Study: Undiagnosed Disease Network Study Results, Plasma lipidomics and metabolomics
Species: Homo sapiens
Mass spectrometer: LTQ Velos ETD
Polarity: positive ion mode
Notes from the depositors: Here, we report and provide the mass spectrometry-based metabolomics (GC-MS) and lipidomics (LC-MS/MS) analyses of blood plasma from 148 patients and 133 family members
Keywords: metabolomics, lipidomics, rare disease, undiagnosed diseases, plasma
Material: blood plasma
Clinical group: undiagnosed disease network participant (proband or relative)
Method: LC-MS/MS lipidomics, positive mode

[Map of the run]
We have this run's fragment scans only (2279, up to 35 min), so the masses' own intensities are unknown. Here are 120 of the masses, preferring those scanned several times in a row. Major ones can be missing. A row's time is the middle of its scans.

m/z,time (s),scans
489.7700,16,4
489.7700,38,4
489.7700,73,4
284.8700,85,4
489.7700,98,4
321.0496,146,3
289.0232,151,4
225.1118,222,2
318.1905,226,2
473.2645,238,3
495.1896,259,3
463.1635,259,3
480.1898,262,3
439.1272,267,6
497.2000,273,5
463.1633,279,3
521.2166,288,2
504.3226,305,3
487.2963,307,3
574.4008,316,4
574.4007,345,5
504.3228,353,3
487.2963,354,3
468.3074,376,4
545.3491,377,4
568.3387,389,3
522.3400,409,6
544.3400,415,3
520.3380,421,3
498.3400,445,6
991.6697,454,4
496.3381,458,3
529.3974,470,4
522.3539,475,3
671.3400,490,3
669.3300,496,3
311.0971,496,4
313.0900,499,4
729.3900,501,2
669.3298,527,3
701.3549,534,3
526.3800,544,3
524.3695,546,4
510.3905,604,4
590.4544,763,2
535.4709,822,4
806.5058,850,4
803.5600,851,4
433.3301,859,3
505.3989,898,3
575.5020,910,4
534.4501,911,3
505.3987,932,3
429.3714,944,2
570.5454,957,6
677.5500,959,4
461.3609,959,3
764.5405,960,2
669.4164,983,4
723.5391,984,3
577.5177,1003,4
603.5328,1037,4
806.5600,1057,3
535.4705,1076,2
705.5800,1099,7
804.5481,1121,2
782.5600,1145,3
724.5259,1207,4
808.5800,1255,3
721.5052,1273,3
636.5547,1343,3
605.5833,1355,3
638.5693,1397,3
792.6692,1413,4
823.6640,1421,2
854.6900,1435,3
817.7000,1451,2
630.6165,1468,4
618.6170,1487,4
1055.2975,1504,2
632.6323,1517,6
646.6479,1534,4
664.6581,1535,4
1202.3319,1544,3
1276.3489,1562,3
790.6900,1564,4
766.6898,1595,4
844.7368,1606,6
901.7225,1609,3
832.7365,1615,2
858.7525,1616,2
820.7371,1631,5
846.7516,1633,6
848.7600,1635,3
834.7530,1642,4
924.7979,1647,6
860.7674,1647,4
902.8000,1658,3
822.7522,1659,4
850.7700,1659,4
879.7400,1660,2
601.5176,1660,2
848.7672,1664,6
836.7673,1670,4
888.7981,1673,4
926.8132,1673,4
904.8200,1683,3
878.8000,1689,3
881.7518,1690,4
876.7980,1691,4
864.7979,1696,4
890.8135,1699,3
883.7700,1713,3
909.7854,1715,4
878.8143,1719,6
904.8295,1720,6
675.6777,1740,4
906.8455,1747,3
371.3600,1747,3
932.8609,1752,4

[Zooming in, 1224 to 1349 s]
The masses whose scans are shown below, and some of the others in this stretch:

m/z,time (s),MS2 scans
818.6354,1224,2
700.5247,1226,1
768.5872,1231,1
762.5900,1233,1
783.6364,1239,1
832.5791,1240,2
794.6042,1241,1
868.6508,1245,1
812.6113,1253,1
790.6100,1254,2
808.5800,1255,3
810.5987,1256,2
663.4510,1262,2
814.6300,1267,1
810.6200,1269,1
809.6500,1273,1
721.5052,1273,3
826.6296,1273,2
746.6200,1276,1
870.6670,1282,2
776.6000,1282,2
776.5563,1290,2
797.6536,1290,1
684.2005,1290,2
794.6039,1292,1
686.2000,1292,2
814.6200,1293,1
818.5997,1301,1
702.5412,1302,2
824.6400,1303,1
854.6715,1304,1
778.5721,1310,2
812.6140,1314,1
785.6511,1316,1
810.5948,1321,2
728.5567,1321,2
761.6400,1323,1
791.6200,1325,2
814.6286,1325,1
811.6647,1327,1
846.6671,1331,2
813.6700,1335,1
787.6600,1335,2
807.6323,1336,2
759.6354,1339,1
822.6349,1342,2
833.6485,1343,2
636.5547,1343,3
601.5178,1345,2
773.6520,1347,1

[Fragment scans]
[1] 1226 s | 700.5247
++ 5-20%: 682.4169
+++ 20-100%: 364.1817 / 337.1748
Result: Tentative composition C39H75NO7P+. This scan alone may not settle the call.

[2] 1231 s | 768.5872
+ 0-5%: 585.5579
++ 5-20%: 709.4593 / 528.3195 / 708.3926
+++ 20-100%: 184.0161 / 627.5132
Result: Tentative composition C44H83NO7P+. This scan alone may not settle the call. (p = 0.75).
Peaks: 184.0161 = C7H7NO3P+

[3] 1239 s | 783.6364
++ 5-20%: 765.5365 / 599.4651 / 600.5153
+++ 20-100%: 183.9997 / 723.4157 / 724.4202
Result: Probably SM 40:3;O2, C45H87N2O6P, as [M+H]+. This scan alone may not settle the call. (p = 0.80).
Peaks: 183.9997 = C3H7NO6P+

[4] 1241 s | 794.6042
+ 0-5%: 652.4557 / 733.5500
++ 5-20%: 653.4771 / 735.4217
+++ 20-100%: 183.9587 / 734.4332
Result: Tentative composition C46H85NO7P+. This scan alone may not settle the call. Some main peaks are unassigned, so the spectrum may be mixed.

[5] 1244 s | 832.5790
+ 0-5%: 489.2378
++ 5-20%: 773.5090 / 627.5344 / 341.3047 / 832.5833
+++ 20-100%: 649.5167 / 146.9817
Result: A weak lead: PC 38:4, C46H84NO8P, [M+Na]+. (p = 0.50).
Peaks: 832.5833 = C46H84NNaO8P+ precursor | 773.5090 = C43H75NaO8P+ (loss of C3H9N) | 627.5344 = C41H71O4+ | 489.2378 = C25H39NaO6P+ | 341.3047 = C21H41O3+ | 146.9817 = C2H5NaO4P+

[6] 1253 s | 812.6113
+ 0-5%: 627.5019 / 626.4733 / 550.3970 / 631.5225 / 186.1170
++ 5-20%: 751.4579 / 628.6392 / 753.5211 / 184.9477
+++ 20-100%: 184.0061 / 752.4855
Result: C46H87NO8P+; most likely C46H86NO8P as [M+H]+. No structure assigned. This scan alone may not settle the call. (p = 0.78).
Peaks: 628.6392 = C43H82NO+ | 184.9477 = C2H2O8P+

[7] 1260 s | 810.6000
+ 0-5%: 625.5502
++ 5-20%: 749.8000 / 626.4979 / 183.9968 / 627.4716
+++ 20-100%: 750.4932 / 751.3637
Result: Tentative composition C46H85NO8P+. This scan alone may not settle the call. Some main peaks are unassigned, so the spectrum may be mixed.

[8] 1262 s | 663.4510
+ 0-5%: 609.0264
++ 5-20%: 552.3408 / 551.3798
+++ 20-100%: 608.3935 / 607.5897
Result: Composition C42H64O4P+; not identified further. This scan alone may not settle the call.

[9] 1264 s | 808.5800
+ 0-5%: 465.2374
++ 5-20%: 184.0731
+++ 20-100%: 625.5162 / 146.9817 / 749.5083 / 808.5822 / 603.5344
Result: Tentative composition C44H84NNaO8P+. (p = 0.64).
Peaks: 808.5822 = C44H84NNaO8P+ precursor | 749.5083 = C41H75NaO8P+ (loss of C3H9N) | 603.5344 = C39H71O4+ | 146.9817 = C2H5NaO4P+

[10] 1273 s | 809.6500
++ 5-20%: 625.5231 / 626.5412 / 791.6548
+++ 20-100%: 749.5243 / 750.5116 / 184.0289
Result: Tentative composition C47H90N2O6P+. This scan alone may not settle the call. Some main peaks are unassigned, so the spectrum may be mixed.

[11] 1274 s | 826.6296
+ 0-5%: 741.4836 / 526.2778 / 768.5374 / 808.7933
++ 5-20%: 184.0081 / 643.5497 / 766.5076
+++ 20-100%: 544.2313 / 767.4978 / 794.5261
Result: Composition C47H89NO8P+; not identified further. This scan alone may not settle the call. Some main peaks are unassigned, so the spectrum may be mixed.

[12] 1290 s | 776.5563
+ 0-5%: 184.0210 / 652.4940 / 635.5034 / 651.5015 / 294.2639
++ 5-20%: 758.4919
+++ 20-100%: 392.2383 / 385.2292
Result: Composition C45H79NO7P+; not identified further. This scan alone may not settle the call.

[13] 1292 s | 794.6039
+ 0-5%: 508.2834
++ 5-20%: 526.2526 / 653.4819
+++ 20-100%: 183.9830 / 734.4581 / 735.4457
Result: Tentative composition C46H85NO7P+. This scan alone may not settle the call. Some main peaks are unassigned, so the spectrum may be mixed.

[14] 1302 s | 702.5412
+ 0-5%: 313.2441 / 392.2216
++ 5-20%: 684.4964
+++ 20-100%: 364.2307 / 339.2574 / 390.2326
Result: Tentative composition C39H77NO7P+. (p = 0.69) Likely class: Glycerophospholipids. This scan alone may not settle the call.

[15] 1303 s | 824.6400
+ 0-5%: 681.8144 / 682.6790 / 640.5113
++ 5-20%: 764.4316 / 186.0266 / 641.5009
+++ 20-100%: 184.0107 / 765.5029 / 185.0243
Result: Tentative composition C48H89NO7P+. What was isolated is the M+2 isotope of that ion.

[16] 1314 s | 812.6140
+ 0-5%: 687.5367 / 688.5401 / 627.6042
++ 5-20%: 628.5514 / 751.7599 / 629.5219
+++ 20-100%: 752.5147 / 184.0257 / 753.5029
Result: Tentative composition C46H87NO8P+. Some main peaks are unassigned, so the spectrum may be mixed.

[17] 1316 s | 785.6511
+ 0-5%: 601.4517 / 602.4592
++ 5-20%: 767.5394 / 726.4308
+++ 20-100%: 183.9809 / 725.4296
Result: Tentative composition C45H90N2O6P+.

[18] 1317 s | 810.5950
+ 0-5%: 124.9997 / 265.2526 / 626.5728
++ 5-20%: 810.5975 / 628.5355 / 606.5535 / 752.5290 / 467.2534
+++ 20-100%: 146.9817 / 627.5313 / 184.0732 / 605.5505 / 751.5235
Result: Composition C44H86NNaO8P+; not identified further. This scan alone may not settle the call. (p = 0.93).
Peaks: 810.5975 = C44H86NNaO8P+ precursor | 751.5235 = C41H77NaO8P+ (loss of C3H9N) | 627.5313 = C39H72NaO4+ | 605.5505 = C39H73O4+ | 467.2534 = C23H41NaO6P+ | 146.9817 = C2H5NaO4P+

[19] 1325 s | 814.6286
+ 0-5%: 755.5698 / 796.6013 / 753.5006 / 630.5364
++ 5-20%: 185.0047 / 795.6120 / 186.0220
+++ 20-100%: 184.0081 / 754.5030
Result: Tentative composition C46H89NO8P+. This scan alone may not settle the call.

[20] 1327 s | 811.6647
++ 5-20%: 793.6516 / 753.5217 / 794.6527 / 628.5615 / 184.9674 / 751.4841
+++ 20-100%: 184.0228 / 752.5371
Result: Tentative composition C47H92N2O6P+. This scan alone may not settle the call.

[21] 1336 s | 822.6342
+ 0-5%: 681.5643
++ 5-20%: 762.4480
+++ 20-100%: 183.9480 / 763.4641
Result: Tentative composition C48H89NO7P+. Some main peaks are unassigned, so the spectrum may be mixed.

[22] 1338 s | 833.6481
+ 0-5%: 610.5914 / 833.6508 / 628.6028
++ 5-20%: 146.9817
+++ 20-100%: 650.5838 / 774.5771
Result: Probably SM 42:3;O2, C47H91N2O6P, as [M+Na]+. (p = 0.83).
Peaks: 833.6508 = C47H91N2NaO6P+ precursor | 774.5771 = C44H82NNaO6P+ (loss of C3H9N) | 146.9817 = C2H5NaO4P+

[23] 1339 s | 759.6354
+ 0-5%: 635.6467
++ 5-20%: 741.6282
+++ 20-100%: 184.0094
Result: Tentative composition C43H88N2O6P+. This scan alone may not settle the call. Some main peaks are unassigned, so the spectrum may be mixed.

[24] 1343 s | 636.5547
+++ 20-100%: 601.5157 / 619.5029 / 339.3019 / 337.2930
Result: Tentative composition C39H74NO5+.

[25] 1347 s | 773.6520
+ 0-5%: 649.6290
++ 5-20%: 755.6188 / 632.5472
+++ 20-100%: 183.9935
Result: Tentative composition C44H90N2O6P+. This scan alone may not settle the call.

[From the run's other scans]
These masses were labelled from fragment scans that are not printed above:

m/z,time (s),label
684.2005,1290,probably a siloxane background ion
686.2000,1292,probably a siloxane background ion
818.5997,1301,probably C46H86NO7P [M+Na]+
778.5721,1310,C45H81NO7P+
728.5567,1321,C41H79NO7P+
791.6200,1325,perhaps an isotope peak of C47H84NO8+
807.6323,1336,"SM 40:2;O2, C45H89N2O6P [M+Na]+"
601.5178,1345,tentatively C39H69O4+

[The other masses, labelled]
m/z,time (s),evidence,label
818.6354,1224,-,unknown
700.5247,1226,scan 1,tentatively C39H75NO7P+
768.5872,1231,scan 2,tentatively C44H83NO7P+
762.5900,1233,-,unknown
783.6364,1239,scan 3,"likely SM 40:3;O2, C45H87N2O6P [M+H]+"
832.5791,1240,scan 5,"tentatively PC 38:4, C46H84NO8P [M+Na]+"
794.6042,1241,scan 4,tentatively C46H85NO7P+ (the spectrum may be mixed)
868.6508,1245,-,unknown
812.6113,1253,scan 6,probably C46H86NO8P [M+H]+
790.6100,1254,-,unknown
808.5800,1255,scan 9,tentatively C44H84NNaO8P+
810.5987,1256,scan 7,tentatively C46H85NO8P+ (the spectrum may be mixed)
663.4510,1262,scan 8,probably C42H64O4P+
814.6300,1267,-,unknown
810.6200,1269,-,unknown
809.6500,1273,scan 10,tentatively C47H90N2O6P+ (the spectrum may be mixed)
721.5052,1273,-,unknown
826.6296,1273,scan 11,probably C47H89NO8P+ (the spectrum may be mixed)
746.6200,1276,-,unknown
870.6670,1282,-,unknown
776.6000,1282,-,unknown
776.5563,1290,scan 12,probably C45H79NO7P+
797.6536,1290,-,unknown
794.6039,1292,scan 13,tentatively C46H85NO7P+ (the spectrum may be mixed)
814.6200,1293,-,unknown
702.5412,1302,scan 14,tentatively C39H77NO7P+
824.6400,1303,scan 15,perhaps an isotope peak of C48H89NO7P+
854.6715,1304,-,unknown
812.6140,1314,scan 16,tentatively C46H87NO8P+ (the spectrum may be mixed)
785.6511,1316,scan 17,tentatively C45H90N2O6P+
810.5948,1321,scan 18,probably C44H86NNaO8P+
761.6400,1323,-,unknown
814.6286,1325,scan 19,tentatively C46H89NO8P+
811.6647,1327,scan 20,tentatively C47H92N2O6P+
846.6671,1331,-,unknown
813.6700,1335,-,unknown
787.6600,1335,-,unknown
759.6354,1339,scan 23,tentatively C43H88N2O6P+ (the spectrum may be mixed)
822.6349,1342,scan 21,tentatively C48H89NO7P+ (the spectrum may be mixed)
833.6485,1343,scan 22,"likely SM 42:3;O2, C47H91N2O6P [M+Na]+"
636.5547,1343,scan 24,tentatively C39H74NO5+
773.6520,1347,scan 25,tentatively C44H90N2O6P+